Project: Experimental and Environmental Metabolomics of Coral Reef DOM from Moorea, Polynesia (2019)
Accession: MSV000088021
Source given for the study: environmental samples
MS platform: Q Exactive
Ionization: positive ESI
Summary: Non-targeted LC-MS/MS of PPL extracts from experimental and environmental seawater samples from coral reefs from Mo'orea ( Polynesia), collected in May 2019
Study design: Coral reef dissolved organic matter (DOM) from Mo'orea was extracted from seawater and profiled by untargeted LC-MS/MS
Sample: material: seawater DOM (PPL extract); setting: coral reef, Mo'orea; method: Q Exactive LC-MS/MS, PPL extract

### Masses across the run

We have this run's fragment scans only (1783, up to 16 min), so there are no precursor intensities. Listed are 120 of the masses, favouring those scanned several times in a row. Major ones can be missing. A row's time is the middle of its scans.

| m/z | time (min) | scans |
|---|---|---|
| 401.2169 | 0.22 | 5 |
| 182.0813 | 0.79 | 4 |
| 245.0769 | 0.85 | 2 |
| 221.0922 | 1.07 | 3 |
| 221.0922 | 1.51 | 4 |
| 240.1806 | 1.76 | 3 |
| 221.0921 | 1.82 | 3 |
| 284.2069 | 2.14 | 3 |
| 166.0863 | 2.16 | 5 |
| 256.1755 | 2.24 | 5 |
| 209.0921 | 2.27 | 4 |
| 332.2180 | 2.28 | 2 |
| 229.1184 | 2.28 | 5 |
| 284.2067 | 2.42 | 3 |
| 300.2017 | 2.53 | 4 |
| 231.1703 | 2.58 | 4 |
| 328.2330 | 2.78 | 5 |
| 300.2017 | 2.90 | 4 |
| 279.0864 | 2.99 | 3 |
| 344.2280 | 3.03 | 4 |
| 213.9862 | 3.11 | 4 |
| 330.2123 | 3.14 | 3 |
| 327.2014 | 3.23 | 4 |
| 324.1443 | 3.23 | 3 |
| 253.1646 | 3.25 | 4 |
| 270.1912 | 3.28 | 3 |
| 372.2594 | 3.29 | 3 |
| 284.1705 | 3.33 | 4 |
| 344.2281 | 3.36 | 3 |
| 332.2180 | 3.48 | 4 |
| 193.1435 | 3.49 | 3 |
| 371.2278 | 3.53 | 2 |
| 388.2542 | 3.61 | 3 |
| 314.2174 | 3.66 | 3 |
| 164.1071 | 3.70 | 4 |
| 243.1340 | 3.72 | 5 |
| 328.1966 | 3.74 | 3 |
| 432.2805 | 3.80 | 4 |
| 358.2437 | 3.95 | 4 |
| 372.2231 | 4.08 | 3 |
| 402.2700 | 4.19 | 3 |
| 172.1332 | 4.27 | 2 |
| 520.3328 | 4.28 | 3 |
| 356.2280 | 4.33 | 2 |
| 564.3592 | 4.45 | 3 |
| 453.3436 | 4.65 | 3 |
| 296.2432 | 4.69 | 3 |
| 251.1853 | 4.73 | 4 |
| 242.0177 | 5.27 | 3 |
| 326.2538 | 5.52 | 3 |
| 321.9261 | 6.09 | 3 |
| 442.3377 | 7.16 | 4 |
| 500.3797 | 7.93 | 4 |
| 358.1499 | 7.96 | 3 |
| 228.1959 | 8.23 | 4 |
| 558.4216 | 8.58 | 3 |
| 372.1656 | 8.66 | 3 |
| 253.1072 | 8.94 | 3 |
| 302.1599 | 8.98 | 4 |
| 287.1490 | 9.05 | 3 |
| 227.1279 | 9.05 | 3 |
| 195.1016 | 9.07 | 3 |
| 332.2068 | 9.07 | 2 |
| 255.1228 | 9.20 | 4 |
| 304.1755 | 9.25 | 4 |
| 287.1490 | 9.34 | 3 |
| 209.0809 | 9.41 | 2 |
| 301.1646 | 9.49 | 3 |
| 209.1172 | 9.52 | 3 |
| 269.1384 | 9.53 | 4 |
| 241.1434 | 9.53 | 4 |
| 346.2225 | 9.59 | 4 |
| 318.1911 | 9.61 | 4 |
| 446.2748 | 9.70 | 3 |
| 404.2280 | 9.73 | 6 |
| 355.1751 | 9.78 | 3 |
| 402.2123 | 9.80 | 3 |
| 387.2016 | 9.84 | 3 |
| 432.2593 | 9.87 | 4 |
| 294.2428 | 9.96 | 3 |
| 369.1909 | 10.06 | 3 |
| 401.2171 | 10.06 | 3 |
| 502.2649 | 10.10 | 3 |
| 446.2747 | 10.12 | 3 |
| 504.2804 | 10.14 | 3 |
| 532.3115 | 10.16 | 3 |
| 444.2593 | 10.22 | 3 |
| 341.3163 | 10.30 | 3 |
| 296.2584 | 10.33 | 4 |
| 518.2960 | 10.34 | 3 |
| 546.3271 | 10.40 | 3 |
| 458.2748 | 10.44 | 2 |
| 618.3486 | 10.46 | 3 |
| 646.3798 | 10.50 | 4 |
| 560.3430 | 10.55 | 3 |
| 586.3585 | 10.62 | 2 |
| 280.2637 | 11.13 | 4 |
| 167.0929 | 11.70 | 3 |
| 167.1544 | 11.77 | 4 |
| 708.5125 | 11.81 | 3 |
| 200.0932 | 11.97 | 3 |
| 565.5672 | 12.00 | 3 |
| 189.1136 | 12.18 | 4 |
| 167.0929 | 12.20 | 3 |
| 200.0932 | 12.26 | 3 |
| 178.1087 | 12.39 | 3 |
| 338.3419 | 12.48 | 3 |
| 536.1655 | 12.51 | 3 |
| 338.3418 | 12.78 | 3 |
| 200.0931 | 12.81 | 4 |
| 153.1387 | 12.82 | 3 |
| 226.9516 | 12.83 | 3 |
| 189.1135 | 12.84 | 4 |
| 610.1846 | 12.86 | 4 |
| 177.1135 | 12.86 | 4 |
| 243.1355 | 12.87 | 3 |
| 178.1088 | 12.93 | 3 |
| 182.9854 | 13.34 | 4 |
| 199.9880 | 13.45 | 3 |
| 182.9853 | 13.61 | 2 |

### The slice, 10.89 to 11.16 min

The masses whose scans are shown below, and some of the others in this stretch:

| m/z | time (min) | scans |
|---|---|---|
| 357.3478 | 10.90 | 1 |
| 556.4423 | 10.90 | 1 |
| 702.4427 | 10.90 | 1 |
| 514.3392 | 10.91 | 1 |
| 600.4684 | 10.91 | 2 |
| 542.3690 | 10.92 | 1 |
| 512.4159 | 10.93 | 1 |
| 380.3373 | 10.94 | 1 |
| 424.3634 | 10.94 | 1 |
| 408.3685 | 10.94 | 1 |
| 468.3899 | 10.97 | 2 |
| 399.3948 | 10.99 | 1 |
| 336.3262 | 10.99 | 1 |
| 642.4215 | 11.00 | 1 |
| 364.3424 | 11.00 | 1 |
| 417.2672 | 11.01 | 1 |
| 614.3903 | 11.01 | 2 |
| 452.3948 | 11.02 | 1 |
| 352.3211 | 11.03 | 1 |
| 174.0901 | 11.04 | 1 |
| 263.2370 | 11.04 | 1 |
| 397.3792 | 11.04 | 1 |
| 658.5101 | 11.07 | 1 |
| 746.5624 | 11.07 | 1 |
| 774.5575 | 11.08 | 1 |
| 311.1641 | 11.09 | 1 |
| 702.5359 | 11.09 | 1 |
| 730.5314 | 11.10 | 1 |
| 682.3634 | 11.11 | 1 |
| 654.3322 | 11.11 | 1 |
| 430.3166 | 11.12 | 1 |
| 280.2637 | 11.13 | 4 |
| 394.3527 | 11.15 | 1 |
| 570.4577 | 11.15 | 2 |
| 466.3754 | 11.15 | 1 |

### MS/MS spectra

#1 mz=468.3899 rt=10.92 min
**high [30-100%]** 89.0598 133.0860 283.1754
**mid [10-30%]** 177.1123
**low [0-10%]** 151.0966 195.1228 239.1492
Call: Likely formula C24H50O7 ([M+NH4]+, ion C24H54NO7+). Class: Organooxygen compounds.
Assigned peaks:
195.1228 C8H19O5+
239.1492 C10H23O6+
283.1754 C12H27O7+
Candidates for C24H50O7 [M+NH4]+, with the chance of each:
Hexaethylene glycol monododecyl ether, CCCCCCCCCCCCOCCOCCOCCOCCOCCOCCO (38%)
CCCCCCCCCCC(C)OCCOCCOCCOCCOCCOCCO (in silico) (5%)
something else (57%)

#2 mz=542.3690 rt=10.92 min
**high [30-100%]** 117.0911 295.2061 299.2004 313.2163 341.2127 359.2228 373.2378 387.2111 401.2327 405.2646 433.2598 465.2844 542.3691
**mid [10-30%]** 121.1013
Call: Ion formula probably C29H52NO8+. This scan alone may not settle the call. Much of the strong signal is not assigned to this ion.

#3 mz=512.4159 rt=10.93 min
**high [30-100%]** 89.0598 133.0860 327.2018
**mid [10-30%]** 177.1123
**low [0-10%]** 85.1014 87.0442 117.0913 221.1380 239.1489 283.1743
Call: Likely formula C26H54O8 ([M+NH4]+, ion C26H58NO8+). Class: Organooxygen compounds.
Assigned peaks:
87.0442 C4H7O2+
89.0598 C4H9O2+
133.0860 C6H13O3+
177.1123 C8H17O4+
239.1489 C10H23O6+
327.2018 C14H31O8+

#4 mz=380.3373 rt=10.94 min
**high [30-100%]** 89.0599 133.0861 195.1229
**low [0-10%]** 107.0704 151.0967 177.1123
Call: [M+NH4]+ of C20H42O5; a weak lead is 3,6,9,12-Tetraoxatetracosan-1-ol, CCCCCCCCCCCCOCCOCCOCCOCCO or something close to it. Class: Organooxygen compounds.
Assigned peaks:
107.0704 C4H11O3+
151.0967 C6H15O4+
195.1229 C8H19O5+

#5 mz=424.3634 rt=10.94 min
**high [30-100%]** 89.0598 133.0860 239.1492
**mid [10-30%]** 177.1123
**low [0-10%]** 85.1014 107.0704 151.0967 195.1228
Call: [M+NH4]+ of C22H46O6; probably Laureth-5, CCCCCCCCCCCCOCCOCCOCCOCCOCCO or a near isomer. Class: Organooxygen compounds.
Assigned peaks:
151.0967 C6H15O4+
195.1228 C8H19O5+
239.1492 C10H23O6+

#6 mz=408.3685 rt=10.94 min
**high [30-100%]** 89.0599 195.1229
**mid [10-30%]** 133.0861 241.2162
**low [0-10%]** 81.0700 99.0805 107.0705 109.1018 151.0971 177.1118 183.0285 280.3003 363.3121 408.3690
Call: Likely formula C22H46O5 ([M+NH4]+, ion C22H50NO5+). Class: Organooxygen compounds.
Assigned peaks:
107.0705 C4H11O3+
151.0971 C6H15O4+
195.1229 C8H19O5+
408.3690 precursor
Candidates for C22H46O5 [M+NH4]+, with the chance of each:
2-[2-[2-(2-tetradecoxyethoxy)ethoxy]ethoxy]ethanol, CCCCCCCCCCCCCCOCCOCCOCCOCCO (30%)
CCCCCCCCCCCCC(C)OCCOCCOCCOCCO (in silico) (3%)
something else (67%)

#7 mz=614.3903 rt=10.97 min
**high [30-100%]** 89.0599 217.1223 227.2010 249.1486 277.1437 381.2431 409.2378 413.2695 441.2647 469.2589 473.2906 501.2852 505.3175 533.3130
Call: Low-mass fragments fit 89.0599 C4H9O2+.

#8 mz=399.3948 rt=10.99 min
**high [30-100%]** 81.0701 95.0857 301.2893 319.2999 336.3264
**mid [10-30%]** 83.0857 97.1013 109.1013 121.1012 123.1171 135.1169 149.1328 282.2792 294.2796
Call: Low-mass fragments fit 149.1328 C11H17+, 135.1169 C10H15+, 123.1171 C9H15+, 121.1012 C9H13+, 109.1013 C8H13+, 97.1013 C7H13+, 95.0857 C7H11+, 83.0857 C6H11+, 81.0701 C6H9+. Candidate ion formulas, none certain: C24H51N2O2+ 0.41.

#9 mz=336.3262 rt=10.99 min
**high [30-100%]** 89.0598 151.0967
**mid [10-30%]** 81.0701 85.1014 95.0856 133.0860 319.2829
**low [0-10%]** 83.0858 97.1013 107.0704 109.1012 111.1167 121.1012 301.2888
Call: Ion formula probably C22H42NO+. This scan alone may not settle the call. Much of the strong signal is not assigned to this ion.

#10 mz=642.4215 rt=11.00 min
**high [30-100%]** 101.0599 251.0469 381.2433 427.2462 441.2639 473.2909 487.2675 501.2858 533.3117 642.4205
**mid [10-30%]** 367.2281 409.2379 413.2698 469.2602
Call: Low-mass fragments fit 101.0599 C5H9O2+.

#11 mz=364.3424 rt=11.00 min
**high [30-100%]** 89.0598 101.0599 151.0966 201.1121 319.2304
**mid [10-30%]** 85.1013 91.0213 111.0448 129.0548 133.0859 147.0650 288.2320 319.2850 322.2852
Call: Ion formula probably C20H46NO4+. This scan alone may not settle the call.

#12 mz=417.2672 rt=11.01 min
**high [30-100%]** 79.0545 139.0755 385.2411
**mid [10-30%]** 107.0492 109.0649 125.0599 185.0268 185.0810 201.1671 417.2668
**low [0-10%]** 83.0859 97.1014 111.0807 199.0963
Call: Neutral losses: CH4O to 385.2411. Candidate ion formulas, none certain: C22H41O5S+ 0.60. If right, neutral C22H40O5S, [M+H]+. Assuming C22H41O5S+: assigned ions: 385.2411 C21H37O4S+, 201.1671 C12H25S+, 199.0963 C10H15O4+, 185.0810 C9H13O4+, 185.0268 C8H9O3S+, 139.0755 C8H11O2+, 125.0599 C7H9O2+, 111.0807 C7H11O+, 109.0649 C7H9O+, 107.0492 C7H7O+, 97.1014 C7H13+, 83.0859 C6H11+, 79.0545 C6H7+.

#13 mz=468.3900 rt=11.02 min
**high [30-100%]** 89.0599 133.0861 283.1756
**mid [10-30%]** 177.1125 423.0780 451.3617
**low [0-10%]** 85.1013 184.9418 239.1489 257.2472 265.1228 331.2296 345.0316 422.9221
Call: Likely formula C24H50O7 ([M+NH4]+, ion C24H54NO7+). Class: Organooxygen compounds.
Assigned peaks:
85.1013 C6H13+
239.1489 C10H23O6+
283.1756 C12H27O7+
Candidates for C24H50O7 [M+NH4]+, with the chance of each:
Hexaethylene glycol monododecyl ether, CCCCCCCCCCCCOCCOCCOCCOCCOCCOCCO (38%)
CCCCCCCCCCC(C)OCCOCCOCCOCCOCCOCCO (in silico) (5%)
something else (57%)

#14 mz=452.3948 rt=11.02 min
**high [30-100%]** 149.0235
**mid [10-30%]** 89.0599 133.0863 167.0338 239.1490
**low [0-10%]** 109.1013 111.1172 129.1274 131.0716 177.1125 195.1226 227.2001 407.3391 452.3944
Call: Likely formula C24H50O6 ([M+NH4]+, ion C24H54NO6+).

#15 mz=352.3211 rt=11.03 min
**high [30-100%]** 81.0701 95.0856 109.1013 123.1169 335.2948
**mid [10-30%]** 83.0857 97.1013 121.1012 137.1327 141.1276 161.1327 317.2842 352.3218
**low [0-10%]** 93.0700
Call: Composition C22H42NO2+; not identified further.
Assigned peaks:
81.0701 C6H9+
83.0857 C6H11+
93.0700 C7H9+
95.0856 C7H11+
97.1013 C7H13+
109.1013 C8H13+
121.1012 C9H13+
123.1169 C9H15+
137.1327 C10H17+
141.1276 C9H17O+
161.1327 C12H17+
317.2842 C22H37O+ loss of H2O + NH3
335.2948 C22H39O2+ loss of NH3
352.3218 precursor

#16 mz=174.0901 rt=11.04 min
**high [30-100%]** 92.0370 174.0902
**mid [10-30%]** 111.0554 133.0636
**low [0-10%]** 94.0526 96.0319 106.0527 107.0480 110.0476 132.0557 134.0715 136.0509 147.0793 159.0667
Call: Neutral losses: HCN to 147.0793. Low-mass fragments fit 134.0715 C7H8N3+, 132.0557 C7H6N3+.

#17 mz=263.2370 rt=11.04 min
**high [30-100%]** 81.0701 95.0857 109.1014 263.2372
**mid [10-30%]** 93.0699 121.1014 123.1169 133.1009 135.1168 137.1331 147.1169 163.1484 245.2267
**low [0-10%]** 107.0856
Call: Composition C18H31O+; not identified further. Class: Fatty Acyls.
Assigned peaks:
81.0701 C6H9+
93.0699 C7H9+
95.0857 C7H11+
107.0856 C8H11+
109.1014 C8H13+
121.1014 C9H13+
123.1169 C9H15+
133.1009 C10H13+
135.1168 C10H15+
137.1331 C10H17+
147.1169 C11H15+
163.1484 C12H19+
245.2267 C18H29+ loss of H2O
263.2372 precursor

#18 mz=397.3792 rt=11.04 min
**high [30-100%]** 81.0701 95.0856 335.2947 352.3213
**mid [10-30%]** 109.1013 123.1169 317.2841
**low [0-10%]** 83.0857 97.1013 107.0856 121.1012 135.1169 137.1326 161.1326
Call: Neutral losses: C2H7N to 352.3213. Low-mass fragments fit 137.1326 C10H17+, 135.1169 C10H15+, 123.1169 C9H15+, 121.1012 C9H13+, 109.1013 C8H13+, 97.1013 C7H13+, 95.0856 C7H11+, 83.0857 C6H11+, 81.0701 C6H9+. Candidate ion formulas, none certain: C24H49N2O2+ 0.15.

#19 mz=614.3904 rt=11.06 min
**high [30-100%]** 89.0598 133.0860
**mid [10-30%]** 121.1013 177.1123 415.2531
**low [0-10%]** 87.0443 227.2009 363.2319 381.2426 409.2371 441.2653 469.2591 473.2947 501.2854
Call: Ion formula probably C32H56NO10+.
Assigned peaks:
87.0443 C4H7O2+
89.0598 C4H9O2+
121.1013 C9H13+
133.0860 C6H13O3+
177.1123 C8H17O4+
227.2009 C14H27O2+
415.2531 C18H39O10+
501.2854 C29H41O7+

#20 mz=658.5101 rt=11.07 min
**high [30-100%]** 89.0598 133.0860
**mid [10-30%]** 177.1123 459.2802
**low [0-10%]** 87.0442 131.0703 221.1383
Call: Likely formula C33H68O11 ([M+NH4]+, ion C33H72NO11+). Class: Organooxygen compounds.
Assigned peaks:
87.0442 C4H7O2+
89.0598 C4H9O2+
133.0860 C6H13O3+
177.1123 C8H17O4+
459.2802 C20H43O11+
Candidates for C33H68O11 [M+NH4]+, with the chance of each:
C13-Alcohol-10-ethoxylate, CCCCCCCCCCCCCOCCOCCOCCOCCOCCOCCOCCOCCOCCOCCO (23%)
CCCCCCCCCCCC(C)OCCOCCOCCOCCOCCOCCOCCOCCOCCOCCO (20%)
CC(C)CCCCCCCCCCOCCOCCOCCOCCOCCOCCOCCOCCOCCOCCO (5%)
something else (52%)

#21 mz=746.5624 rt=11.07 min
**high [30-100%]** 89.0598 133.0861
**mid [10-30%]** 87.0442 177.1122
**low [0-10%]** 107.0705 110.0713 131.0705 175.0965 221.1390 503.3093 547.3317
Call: Ion formula probably C37H80NO13+. Class: Organooxygen compounds.
Assigned peaks:
87.0442 C4H7O2+
89.0598 C4H9O2+
131.0705 C6H11O3+
133.0861 C6H13O3+
177.1122 C8H17O4+
547.3317 C24H51O13+
Candidates for C37H76O13 [M+NH4]+, with the chance of each:
CCCCCCCCCCCCCOCCOCCOCCOCCOCCOCCOCCOCCOCCOCCOCCOCCO (16%)
CCCCCCCCCCCC(C)OCCOCCOCCOCCOCCOCCOCCOCCOCCOCCOCCOCCO (in silico) (6%)
something else (78%)

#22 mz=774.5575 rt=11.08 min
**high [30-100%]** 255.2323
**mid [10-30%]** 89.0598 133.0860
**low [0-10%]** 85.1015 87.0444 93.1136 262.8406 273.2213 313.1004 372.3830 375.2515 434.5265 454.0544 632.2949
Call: [M+NH4]+ of C38H76O14; a weak lead is CCCCCCCCCCCCCC(=O)OCCOCCOCCOCCOCCOCCOCCOCCOCCOCCOCCOCCO or something close to it.
Assigned peaks:
87.0444 C4H7O2+
89.0598 C4H9O2+
133.0860 C6H13O3+
255.2323 C16H31O2+
273.2213 C19H29O+

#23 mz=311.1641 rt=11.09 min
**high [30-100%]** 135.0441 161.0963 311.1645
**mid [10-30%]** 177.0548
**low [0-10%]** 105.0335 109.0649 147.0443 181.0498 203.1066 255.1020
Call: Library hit: Avobenzone; C20H22O3; [M+H]+; c1cc(OC)ccc1C(=O)CC(=O)c1ccc(C(C)(C)C)cc1. (Linear 1,3-diarylpropanoids).
Assigned peaks:
105.0335 C7H5O+ benzoyl
135.0441 C8H7O2+ methylenedioxybenzyl or methoxybenzoyl
147.0443 C9H7O2+
161.0963 C11H13O+ (piece *C(=O)c1ccc(C(C)(C)C)cc1)
177.0548 C10H9O3+ (piece *C(=O)CC(=O)c1ccc(OC)cc1)
203.1066 C13H15O2+ (piece *C(=O)CC(=O)c1ccc(C(C)(C)C)cc1)
255.1020 C16H15O3+ (piece *c1ccc(C(=O)CC(=O)c2ccc(OC)cc2)cc1)
311.1645 precursor

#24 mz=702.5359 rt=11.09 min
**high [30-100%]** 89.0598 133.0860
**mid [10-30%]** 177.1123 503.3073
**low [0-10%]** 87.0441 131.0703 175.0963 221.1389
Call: Ion formula probably C35H76NO12+.
Assigned peaks:
87.0441 C4H7O2+
89.0598 C4H9O2+
131.0703 C6H11O3+
133.0860 C6H13O3+
177.1123 C8H17O4+
503.3073 C22H47O12+
Candidates for C35H72O12 [M+NH4]+, with the chance of each:
CCCCCCCCCCCCCOCCOCCOCCOCCOCCOCCOCCOCCOCCOCCOCCO (41%)
something else (59%)

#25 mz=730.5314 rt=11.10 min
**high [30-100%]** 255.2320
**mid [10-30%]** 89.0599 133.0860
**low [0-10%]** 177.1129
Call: [M+NH4]+ of C36H72O13; probably CCCCCCCCCCCCCC(=O)OCCOCCOCCOCCOCCOCCOCCOCCOCCOCCOCCO or a near isomer. Class: Fatty Acyls.
Assigned peaks:
89.0599 C4H9O2+
133.0860 C6H13O3+
255.2320 C16H31O2+

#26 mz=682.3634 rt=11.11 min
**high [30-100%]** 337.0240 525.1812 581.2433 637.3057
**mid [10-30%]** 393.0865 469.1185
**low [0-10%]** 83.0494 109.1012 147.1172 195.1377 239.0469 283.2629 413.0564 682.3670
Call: Neutral losses: C2H7N to 637.3057. Low-mass fragments fit 147.1172 C11H15+, 83.0494 C5H7O+. Candidate ion formulas, none certain: C35H58NO8P2+ 0.34.

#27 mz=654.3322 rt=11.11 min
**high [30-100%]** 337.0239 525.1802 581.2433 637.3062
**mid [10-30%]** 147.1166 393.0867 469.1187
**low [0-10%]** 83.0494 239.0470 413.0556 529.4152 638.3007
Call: [M+NH4]+ of C33H50O8P2; best candidate, uncertain: CC(C)(C)c1ccc(OP2(=O)OCC3(CO2)COP(=O)(Oc2ccc(C(C)(C)C)cc2C(C)(C)C)OC3)c(C(C)(C)C)c1. Class: Organic phosphoric acids and derivatives.
Assigned peaks:
83.0494 C5H7O+
147.1166 C11H15+
239.0470 C11H12O4P+
337.0239 C11H15O8P2+
393.0867 C15H23O8P2+
469.1187 C21H27O8P2+
525.1802 C25H35O8P2+
581.2433 C29H43O8P2+ loss of C4H11N
637.3062 C33H51O8P2+ loss of NH3
Candidates for C33H50O8P2 [M+NH4]+, with the chance of each:
CC(C)(C)c1ccc(OP2(=O)OCC3(CO2)COP(=O)(Oc2ccc(C(C)(C)C)cc2C(C)(C)C)OC3)c(C(C)(C)C)c1 (66%)
something else (34%)

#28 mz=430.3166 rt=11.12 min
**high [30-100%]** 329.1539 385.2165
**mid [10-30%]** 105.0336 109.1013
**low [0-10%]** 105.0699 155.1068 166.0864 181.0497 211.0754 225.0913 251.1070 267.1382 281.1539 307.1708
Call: Composition C23H44NO6+; not identified further. May be an in-source fragment. Much of the strong signal is not assigned to this ion.

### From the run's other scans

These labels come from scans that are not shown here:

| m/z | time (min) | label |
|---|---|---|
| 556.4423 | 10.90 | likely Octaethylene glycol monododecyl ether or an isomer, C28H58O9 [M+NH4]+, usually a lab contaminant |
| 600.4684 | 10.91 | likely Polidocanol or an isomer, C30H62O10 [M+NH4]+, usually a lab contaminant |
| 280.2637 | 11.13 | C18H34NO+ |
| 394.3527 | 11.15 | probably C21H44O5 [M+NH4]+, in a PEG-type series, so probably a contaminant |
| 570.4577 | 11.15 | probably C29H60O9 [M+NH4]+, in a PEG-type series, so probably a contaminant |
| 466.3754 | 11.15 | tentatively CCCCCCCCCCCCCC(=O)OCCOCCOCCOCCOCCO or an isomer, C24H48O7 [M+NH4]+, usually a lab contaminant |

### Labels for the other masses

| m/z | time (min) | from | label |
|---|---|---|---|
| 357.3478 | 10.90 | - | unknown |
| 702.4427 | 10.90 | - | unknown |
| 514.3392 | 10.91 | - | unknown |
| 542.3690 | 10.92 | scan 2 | tentatively C29H52NO8+ (the spectrum may be mixed) |
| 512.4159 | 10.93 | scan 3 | probably C26H54O8 [M+NH4]+, in a PEG-type series, so probably a contaminant |
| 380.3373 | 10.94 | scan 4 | tentatively 3,6,9,12-Tetraoxatetracosan-1-ol or an isomer, C20H42O5 [M+NH4]+, usually a lab contaminant |
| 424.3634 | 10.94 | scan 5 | likely Laureth-5 or an isomer, C22H46O6 [M+NH4]+, usually a lab contaminant |
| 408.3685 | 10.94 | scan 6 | probably C22H46O5 [M+NH4]+, in a PEG-type series, so probably a contaminant |
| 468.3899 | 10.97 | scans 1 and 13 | probably C24H50O7 [M+NH4]+, in a PEG-type series, so probably a contaminant |
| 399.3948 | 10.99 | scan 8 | unknown |
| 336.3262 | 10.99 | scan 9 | tentatively C22H42NO+ (the spectrum may be mixed) |
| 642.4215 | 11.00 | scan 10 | unknown |
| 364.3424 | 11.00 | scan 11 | tentatively C20H46NO4+, in a PEG-type series, so probably a contaminant |
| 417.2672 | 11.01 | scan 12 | unknown |
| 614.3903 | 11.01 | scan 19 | tentatively C32H56NO10+ |
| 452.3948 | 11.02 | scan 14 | probably C24H50O6 [M+NH4]+, in a PEG-type series, so probably a contaminant |
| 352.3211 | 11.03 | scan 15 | C22H42NO2+ |
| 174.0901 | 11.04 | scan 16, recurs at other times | unknown (perhaps background, or a peak's tail) |
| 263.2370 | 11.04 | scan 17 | C18H31O+ |
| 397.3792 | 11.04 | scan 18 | unknown |
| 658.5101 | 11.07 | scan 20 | probably C33H68O11 [M+NH4]+ |
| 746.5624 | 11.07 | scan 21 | tentatively C37H80NO13+ |
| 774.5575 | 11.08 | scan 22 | tentatively CCCCCCCCCCCCCC(=O)OCCOCCOCCOCCOCCOCCOCCOCCOCCOCCOCCOCCO or an isomer, C38H76O14 [M+NH4]+, usually a lab contaminant |
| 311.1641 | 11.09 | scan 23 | putatively Avobenzone, C20H22O3 [M+H]+ |
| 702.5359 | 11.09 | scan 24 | tentatively C35H76NO12+ |
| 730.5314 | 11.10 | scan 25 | likely CCCCCCCCCCCCCC(=O)OCCOCCOCCOCCOCCOCCOCCOCCOCCOCCOCCO or an isomer, C36H72O13 [M+NH4]+, usually a lab contaminant |
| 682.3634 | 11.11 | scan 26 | unknown |
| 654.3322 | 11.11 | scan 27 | tentatively CC(C)(C)c1ccc(OP2(=O)OCC3(CO2)COP(=O)(Oc2ccc(C(C)(C)C)cc2C(C)(C)C)OC3)c(C(C)(C)C)c1, C33H50O8P2 [M+NH4]+, usually a lab contaminant |
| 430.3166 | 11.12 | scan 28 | probably C23H44NO6+ (the spectrum may be mixed) |